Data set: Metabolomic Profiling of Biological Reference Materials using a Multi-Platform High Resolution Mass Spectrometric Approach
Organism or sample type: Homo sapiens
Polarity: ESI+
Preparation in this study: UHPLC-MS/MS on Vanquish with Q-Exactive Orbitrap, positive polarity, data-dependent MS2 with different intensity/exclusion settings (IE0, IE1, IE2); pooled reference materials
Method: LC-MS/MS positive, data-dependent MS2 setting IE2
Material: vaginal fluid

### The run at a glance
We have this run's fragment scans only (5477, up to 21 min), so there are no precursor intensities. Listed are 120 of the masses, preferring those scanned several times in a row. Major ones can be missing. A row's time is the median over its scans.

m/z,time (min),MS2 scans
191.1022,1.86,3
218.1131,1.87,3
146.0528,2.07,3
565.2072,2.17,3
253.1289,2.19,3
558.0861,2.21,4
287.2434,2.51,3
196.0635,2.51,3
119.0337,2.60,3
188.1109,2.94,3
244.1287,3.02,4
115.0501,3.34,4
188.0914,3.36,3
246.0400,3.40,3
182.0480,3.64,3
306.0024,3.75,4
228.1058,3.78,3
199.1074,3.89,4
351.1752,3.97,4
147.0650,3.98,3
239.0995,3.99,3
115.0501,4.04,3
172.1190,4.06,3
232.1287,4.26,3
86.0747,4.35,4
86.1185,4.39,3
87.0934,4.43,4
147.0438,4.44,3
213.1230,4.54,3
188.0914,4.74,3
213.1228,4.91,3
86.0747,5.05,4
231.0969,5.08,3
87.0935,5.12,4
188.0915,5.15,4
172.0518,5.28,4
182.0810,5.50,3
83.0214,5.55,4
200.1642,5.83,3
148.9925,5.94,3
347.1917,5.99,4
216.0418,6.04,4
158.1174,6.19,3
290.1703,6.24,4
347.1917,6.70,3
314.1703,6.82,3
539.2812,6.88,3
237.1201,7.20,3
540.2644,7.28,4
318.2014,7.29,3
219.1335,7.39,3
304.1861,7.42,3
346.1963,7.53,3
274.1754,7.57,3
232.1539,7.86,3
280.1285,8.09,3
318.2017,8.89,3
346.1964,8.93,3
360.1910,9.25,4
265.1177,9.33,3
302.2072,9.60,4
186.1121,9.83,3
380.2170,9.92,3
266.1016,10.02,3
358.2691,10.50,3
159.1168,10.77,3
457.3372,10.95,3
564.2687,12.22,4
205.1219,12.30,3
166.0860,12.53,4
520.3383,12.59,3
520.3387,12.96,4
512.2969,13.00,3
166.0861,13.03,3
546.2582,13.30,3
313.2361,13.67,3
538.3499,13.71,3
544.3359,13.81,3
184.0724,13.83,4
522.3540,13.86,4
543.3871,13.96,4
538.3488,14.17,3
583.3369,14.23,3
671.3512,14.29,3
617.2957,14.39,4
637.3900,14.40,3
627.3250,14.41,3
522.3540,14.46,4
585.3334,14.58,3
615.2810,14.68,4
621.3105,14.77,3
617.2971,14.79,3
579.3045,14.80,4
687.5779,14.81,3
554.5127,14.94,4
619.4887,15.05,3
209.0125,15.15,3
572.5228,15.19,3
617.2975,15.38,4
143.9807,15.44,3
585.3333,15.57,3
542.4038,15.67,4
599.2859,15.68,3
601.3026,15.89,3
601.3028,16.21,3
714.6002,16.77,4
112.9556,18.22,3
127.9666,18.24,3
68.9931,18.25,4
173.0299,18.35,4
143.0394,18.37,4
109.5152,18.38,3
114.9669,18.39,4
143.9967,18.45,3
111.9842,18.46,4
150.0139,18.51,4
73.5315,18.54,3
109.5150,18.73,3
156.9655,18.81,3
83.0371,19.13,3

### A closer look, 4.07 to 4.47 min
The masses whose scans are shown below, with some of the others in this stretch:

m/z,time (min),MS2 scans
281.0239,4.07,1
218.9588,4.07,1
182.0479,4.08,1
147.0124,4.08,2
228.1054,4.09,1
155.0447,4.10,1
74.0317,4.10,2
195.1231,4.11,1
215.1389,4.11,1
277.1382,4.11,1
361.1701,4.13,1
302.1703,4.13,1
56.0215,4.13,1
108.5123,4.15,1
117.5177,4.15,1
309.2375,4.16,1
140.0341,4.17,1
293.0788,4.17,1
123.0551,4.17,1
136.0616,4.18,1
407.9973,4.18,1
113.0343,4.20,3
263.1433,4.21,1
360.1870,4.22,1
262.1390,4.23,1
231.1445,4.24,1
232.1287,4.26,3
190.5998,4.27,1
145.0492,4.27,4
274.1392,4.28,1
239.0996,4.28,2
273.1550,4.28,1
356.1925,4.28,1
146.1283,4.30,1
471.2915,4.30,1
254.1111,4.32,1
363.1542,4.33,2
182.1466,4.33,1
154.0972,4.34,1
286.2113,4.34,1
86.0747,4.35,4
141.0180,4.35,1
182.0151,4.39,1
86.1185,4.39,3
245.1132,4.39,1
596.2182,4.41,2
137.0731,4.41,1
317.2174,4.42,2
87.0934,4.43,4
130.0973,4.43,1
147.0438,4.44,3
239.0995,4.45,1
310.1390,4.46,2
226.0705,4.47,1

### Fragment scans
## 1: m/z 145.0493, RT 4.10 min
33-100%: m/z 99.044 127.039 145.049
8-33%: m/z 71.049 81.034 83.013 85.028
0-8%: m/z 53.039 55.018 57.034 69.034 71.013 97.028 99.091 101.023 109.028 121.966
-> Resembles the [M+H-H2O]+ spectrum of Monomethyl glutaric acid (COC(=O)CCCC(=O)O, m/z 129.0546); the precursor differs by +O. That gives C6H9O4+. The scaffold is a hypothesis.
Fragment ions:
145.049 = C6H9O4+ precursor
127.039 = C6H7O3+ loss of H2O
101.023 = C4H5O3+ loss of C2H4O
99.044 = C5H7O2+ loss of CH2O2
97.028 = C5H5O2+ loss of CH4O2
85.028 = C4H5O2+ loss of C2H4O2
81.034 = C5H5O+ loss of CH2O2 + H2O
71.049 = C4H7O+ loss of C2H2O3
71.013 = C3H3O2+ loss of C3H6O2
69.034 = C4H5O+ loss of C2H4O3
57.034 = C3H5O+ loss of C3H4O3
55.018 = C3H3O+ loss of C3H6O3
53.039 = C4H5+ loss of C2H4O4

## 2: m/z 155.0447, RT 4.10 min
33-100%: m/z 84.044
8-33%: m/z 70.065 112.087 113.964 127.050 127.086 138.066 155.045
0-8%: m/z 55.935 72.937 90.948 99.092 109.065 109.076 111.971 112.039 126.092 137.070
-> Ion formula probably C6H7N2O3+.
Fragment ions:
155.045 = C6H7N2O3+ precursor
127.050 = C5H7N2O2+ loss of CO
112.039 = C5H6NO2+ loss of HNCO
84.044 = C4H6NO+ loss of C2HNO2

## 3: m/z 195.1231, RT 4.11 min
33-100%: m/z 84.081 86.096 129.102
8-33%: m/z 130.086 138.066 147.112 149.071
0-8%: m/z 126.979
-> Formula candidates: C9H15N4O+ 0.58. If C9H15N4O+: assigned ions: 149.071 C8H9N2O+, 138.066 C6H8N3O+, 129.102 C6H13N2O+, 86.096 C5H12N+, 84.081 C5H10N+.

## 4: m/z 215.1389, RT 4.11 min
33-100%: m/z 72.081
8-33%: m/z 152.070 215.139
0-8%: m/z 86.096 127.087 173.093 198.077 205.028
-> Likely formula C10H18N2O3 ([M+H]+, ion C10H19N2O3+).
Fragment ions:
215.139 = C10H19N2O3+ precursor
152.070 = C8H10NO2+
127.087 = C6H11N2O+ loss of C4H8O2
86.096 = C5H12N+ loss of C5H7NO3
72.081 = C4H10N+ loss of C6H9NO3
Candidates for C10H18N2O3 [M+H]+, with the chance of each:
CC(C(=O)N1CCCC1C(=O)O)N(C)C, p=9%
1-[2-(propan-2-ylamino)acetyl]pyrrolidine-2-carboxylic acid, CC(C)NCC(=O)N1CCCC1C(=O)O, p=8%
something else, p=83%

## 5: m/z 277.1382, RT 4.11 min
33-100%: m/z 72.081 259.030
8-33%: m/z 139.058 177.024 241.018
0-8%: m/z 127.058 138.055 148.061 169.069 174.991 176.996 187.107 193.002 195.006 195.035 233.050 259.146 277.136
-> Low-mass fragments fit 72.081 C4H10N+.

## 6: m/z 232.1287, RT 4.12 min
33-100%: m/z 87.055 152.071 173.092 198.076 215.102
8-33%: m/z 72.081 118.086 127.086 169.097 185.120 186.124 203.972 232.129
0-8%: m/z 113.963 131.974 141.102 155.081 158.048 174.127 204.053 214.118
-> Likely formula C9H17N3O4 ([M+H]+, ion C9H18N3O4+).
Fragment ions:
232.129 = C9H18N3O4+ precursor
215.102 = C9H15N2O4+ loss of NH3
214.118 = C9H16N3O3+ loss of H2O
186.124 = C8H16N3O2+ loss of CH2O2
173.092 = C7H13N2O3+ loss of C2H5NO
169.097 = C8H13N2O2+ loss of CH5NO2
152.071 = C8H10NO2+
127.086 = C6H11N2O+ loss of C3H7NO3
118.086 = C5H12NO2+ loss of C4H6N2O2
87.055 = C3H7N2O+ loss of C6H11NO3
72.081 = C4H10N+ loss of C5H8N2O4
Candidates for C9H17N3O4 [M+H]+, with the chance of each:
Asn-Val, CC(C)C(NC(=O)C(N)CC(N)=O)C(=O)O, p=34%
something else, p=66%

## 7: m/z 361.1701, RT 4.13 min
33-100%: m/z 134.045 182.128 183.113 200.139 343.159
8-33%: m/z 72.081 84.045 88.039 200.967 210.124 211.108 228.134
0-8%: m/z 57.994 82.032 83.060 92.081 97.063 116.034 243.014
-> [M+H]+ of C14H24N4O7; a weak lead is Gln-Val-Asp, CC(C)C(NC(=O)C(N)CCC(N)=O)C(=O)NC(CC(=O)O)C(=O)O or something close to it.
Fragment ions:
228.134 = C10H18N3O3+ loss of C4H7NO4
211.108 = C10H15N2O3+ loss of C4H10N2O4
210.124 = C10H16N3O2+ loss of C4H9NO5
200.139 = C9H18N3O2+ loss of C5H7NO5
183.113 = C9H15N2O2+ loss of C5H10N2O5
182.128 = C9H16N3O+ loss of C5H9NO6
134.045 = C4H8NO4+
116.034 = C4H6NO3+
88.039 = C3H6NO2+
84.045 = C4H6NO+
83.060 = C4H7N2+
72.081 = C4H10N+
Candidates for C14H24N4O7 [M+H]+, with the chance of each:
Gln-Val-Asp, CC(C)C(NC(=O)C(N)CCC(N)=O)C(=O)NC(CC(=O)O)C(=O)O, p=32%
something else, p=68%

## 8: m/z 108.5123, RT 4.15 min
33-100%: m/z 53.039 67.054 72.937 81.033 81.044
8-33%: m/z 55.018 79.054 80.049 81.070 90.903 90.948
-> No annotation.

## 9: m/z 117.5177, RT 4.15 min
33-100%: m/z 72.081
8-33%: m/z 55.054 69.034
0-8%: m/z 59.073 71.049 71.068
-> No confident match or formula.

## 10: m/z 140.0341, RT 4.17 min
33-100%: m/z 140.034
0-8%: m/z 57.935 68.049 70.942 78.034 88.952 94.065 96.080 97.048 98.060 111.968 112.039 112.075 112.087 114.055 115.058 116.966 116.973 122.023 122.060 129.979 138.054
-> The ion is C6H6NO3+. A better scan would help confirm this.

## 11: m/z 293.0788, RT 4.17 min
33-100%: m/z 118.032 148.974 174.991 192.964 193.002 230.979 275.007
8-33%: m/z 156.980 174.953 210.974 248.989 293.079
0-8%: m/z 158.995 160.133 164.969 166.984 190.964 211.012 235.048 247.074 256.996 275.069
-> Ion formula probably C10H17N2O6S+. A better scan would help confirm this. Some main peaks are unassigned, so the spectrum may be mixed.

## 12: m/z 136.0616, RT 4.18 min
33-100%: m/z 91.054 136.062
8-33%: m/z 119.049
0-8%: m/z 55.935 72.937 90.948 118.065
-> The ion is C5H6N5+.

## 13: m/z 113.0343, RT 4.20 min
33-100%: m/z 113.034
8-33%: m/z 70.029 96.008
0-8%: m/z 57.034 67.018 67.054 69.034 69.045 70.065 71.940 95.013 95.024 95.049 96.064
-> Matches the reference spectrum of Uracil. Formula C4H4N2O2, ion [M+H]+, structure O=c1cc[nH]c(=O)[nH]1.
Fragment ions:
113.034 = C4H5N2O2+ precursor
96.008 = C4H2NO2+ loss of NH3
95.024 = C4H3N2O+ loss of H2O
70.029 = C3H4NO+ loss of HNCO
69.045 = C3H5N2+ loss of CO2

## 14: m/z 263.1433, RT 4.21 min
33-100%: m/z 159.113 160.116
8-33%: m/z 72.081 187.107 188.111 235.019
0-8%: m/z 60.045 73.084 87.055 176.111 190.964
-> Ion formula probably C10H20N3O5+. What was isolated is the M+1 isotope of that ion.

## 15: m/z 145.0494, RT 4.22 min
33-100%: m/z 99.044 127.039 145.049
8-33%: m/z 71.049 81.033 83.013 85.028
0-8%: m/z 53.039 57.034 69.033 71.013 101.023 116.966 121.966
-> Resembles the [M+H-H2O]+ spectrum of Monomethyl glutaric acid (COC(=O)CCCC(=O)O, m/z 129.0546); the precursor differs by +O. That gives C6H9O4+. The link is tentative.
Fragment ions:
145.049 = C6H9O4+ precursor
127.039 = C6H7O3+ loss of H2O
101.023 = C4H5O3+ loss of C2H4O
99.044 = C5H7O2+ loss of CH2O2
85.028 = C4H5O2+ loss of C2H4O2
81.033 = C5H5O+ loss of CH2O2 + H2O
71.049 = C4H7O+ loss of C2H2O3
71.013 = C3H3O2+ loss of C3H6O2
69.033 = C4H5O+ loss of C2H4O3
57.034 = C3H5O+ loss of C3H4O3
53.039 = C4H5+ loss of C2H4O4

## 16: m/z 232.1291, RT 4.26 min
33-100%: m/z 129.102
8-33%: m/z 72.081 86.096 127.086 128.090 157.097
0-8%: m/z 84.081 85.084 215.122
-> Likely formula C9H17N3O4 ([M+H]+, ion C9H18N3O4+). Class: Carboxylic acids and derivatives.
Fragment ions:
157.097 = C7H13N2O2+ loss of C2H5NO2
129.102 = C6H13N2O+ loss of C3H5NO3
127.086 = C6H11N2O+ loss of C3H7NO3
86.096 = C5H12N+ loss of C4H6N2O4
84.081 = C5H10N+ loss of C4H8N2O4
72.081 = C4H10N+ loss of C5H8N2O4

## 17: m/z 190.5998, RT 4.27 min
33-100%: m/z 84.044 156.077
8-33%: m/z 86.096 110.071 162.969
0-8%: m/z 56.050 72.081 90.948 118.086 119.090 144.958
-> No confident match or formula.

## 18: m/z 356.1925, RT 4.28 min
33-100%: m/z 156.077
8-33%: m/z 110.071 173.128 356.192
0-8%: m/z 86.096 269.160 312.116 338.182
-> [M+H]+ of C15H25N5O5; a weak lead is CC(C)CC(N)C(=O)NC(CO)C(=O)NC(Cc1cnc[nH]1)C(=O)O or something close to it. Class: Polypeptides.
Fragment ions:
356.192 = C15H26N5O5+ precursor
269.160 = C12H21N4O3+ loss of C3H5NO2
173.128 = C8H17N2O2+ loss of C7H9N3O3
156.077 = C6H10N3O2+
110.071 = C5H8N3+
Candidates for C15H25N5O5 [M+H]+, with the chance of each:
CC(C)CC(N)C(=O)NC(CO)C(=O)NC(Cc1cnc[nH]1)C(=O)O, p=9%
CCC(C)C(N)C(=O)NC(CO)C(=O)NC(Cc1cnc[nH]1)C(=O)O, p=3%
something else, p=88%

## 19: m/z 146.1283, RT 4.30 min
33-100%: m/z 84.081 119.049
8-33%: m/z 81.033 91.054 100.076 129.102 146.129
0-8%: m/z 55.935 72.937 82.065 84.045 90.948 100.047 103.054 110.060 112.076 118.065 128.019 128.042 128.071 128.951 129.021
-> Ion formula probably C6H16N3O+. Class: Carboxylic acids and derivatives.
Fragment ions:
146.129 = C6H16N3O+ precursor
129.102 = C6H13N2O+ loss of NH3
100.076 = C5H10NO+ loss of CH6N2
84.081 = C5H10N+ loss of CH6N2O
82.065 = C5H8N+

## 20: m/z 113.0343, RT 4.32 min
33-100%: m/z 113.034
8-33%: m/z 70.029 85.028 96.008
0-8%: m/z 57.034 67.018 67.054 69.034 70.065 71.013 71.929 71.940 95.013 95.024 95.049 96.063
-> Likely formula C4H4N2O2 ([M+H]+, ion C4H5N2O2+).
Fragment ions:
113.034 = C4H5N2O2+ precursor
96.008 = C4H2NO2+ loss of NH3
95.024 = C4H3N2O+ loss of H2O
71.013 = C3H3O2+ loss of CH2N2
70.029 = C3H4NO+ loss of HNCO
57.034 = C3H5O+ loss of CN2O

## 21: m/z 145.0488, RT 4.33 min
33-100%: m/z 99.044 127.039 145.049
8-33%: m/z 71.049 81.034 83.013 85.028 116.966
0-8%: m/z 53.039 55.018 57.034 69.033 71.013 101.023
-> The ion is C6H9O4+.
Fragment ions:
145.049 = C6H9O4+ precursor
127.039 = C6H7O3+ loss of H2O
101.023 = C4H5O3+ loss of C2H4O
99.044 = C5H7O2+ loss of CH2O2
85.028 = C4H5O2+ loss of C2H4O2
83.013 = C4H3O2+ loss of C2H6O2
81.034 = C5H5O+ loss of CH2O2 + H2O
71.049 = C4H7O+ loss of C2H2O3
57.034 = C3H5O+ loss of C3H4O3
53.039 = C4H5+ loss of C2H4O4

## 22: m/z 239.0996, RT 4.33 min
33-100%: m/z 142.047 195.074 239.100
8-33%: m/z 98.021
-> Likely formula C9H16N2O4 ([M+Na]+, ion C9H16N2NaO4+).
Fragment ions:
239.100 = C9H16N2NaO4+ precursor
195.074 = C7H12N2NaO3+ loss of C2H4O
142.047 = C4H9NNaO3+ loss of C5H7NO
98.021 = C2H5NNaO2+ loss of C7H11NO2
Candidates for C9H16N2O4 [M+Na]+, with the chance of each:
H-thr-pro-oh, CC(O)C(N)C(=O)N1CCCC1C(=O)O, p=45%
prolylthreonine, CC(O)C(NC(=O)C1CCCN1)C(=O)O, p=7%
something else, p=48%

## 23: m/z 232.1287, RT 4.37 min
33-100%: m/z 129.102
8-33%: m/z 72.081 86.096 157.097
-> Likely formula C9H17N3O4 ([M+H]+, ion C9H18N3O4+).
Fragment ions:
157.097 = C7H13N2O2+ loss of C2H5NO2
129.102 = C6H13N2O+ loss of C3H5NO3
86.096 = C5H12N+ loss of C4H6N2O4
72.081 = C4H10N+ loss of C5H8N2O4

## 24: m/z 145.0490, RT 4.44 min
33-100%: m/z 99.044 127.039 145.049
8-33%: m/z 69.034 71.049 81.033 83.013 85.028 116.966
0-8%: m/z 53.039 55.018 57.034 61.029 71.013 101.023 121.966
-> Level 3: related to the [M+H-H2O]+ ion of Monomethyl glutaric acid, COC(=O)CCCC(=O)O, with +O (+15.9949 Da). That gives C6H9O4+. Likely change: an extra oxygen (hydroxylated or oxidized form). Treat the relationship as a lead only.
Fragment ions:
145.049 = C6H9O4+ precursor
127.039 = C6H7O3+ loss of H2O
101.023 = C4H5O3+ loss of C2H4O
99.044 = C5H7O2+ loss of CH2O2
85.028 = C4H5O2+ loss of C2H4O2
81.033 = C5H5O+ loss of CH2O2 + H2O
71.049 = C4H7O+ loss of C2H2O3
71.013 = C3H3O2+ loss of C3H6O2
69.034 = C4H5O+ loss of C2H4O3
61.029 = C2H5O2+ loss of C4H4O2
57.034 = C3H5O+ loss of C3H4O3
55.018 = C3H3O+ loss of C3H6O3
53.039 = C4H5+ loss of C2H4O4

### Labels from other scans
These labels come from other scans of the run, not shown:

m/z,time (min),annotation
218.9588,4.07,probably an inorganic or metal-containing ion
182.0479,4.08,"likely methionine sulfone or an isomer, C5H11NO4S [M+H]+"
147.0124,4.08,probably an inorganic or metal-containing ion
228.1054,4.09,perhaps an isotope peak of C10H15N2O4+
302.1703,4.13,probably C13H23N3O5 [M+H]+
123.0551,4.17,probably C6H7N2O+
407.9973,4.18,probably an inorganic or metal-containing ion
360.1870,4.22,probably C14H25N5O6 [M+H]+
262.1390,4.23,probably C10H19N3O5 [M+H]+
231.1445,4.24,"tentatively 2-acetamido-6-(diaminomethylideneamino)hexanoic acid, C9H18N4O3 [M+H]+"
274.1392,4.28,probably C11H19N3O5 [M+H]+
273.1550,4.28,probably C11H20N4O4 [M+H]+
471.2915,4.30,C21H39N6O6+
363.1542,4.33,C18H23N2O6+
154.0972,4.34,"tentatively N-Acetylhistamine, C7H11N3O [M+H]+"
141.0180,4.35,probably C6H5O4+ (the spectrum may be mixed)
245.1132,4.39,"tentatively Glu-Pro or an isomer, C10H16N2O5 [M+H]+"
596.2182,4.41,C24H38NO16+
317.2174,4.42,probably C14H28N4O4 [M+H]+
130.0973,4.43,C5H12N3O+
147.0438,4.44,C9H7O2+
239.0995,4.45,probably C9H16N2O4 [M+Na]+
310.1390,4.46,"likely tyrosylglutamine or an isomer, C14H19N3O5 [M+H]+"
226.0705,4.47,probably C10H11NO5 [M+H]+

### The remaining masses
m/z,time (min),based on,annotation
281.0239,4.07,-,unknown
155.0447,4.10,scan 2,tentatively C6H7N2O3+
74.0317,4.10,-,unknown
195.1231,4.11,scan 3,unknown
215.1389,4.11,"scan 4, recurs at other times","probably C10H18N2O3 [M+H]+ (perhaps background, or a peak's tail)"
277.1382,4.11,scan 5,unknown
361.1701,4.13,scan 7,"tentatively Gln-Val-Asp or an isomer, C14H24N4O7 [M+H]+"
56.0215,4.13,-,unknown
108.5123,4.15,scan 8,unknown
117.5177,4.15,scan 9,unknown
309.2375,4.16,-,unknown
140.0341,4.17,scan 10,probably C6H6NO3+
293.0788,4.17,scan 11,tentatively C10H17N2O6S+ (the spectrum may be mixed)
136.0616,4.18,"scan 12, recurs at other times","probably C5H6N5+ (perhaps background, or a peak's tail)"
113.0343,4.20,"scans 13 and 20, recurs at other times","putatively Uracil, C4H4N2O2 [M+H]+ (perhaps background, or a peak's tail)"
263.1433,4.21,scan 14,perhaps an isotope peak of C10H20N3O5+
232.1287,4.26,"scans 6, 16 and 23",probably C9H17N3O4 [M+H]+
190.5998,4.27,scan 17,unknown
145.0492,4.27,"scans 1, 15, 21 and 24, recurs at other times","C6H9O4+ (perhaps background, or a peak's tail)"
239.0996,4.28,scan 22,probably C9H16N2O4 [M+Na]+
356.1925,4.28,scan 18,"tentatively CC(C)CC(N)C(=O)NC(CO)C(=O)NC(Cc1cnc[nH]1)C(=O)O or an isomer, C15H25N5O5 [M+H]+"
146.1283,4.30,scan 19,tentatively C6H16N3O+
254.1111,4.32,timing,probably [M+Na]+ of the molecule that gives 232.1287 (C9H17N3O4)
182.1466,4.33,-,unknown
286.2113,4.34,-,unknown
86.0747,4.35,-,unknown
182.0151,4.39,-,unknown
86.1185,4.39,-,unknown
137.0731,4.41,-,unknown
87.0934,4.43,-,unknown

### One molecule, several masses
- At 4.26 min, 2 masses probably come from one molecule, C9H17N3O4: 232.1287 [M+H]+ and 254.1111 [M+Na]+.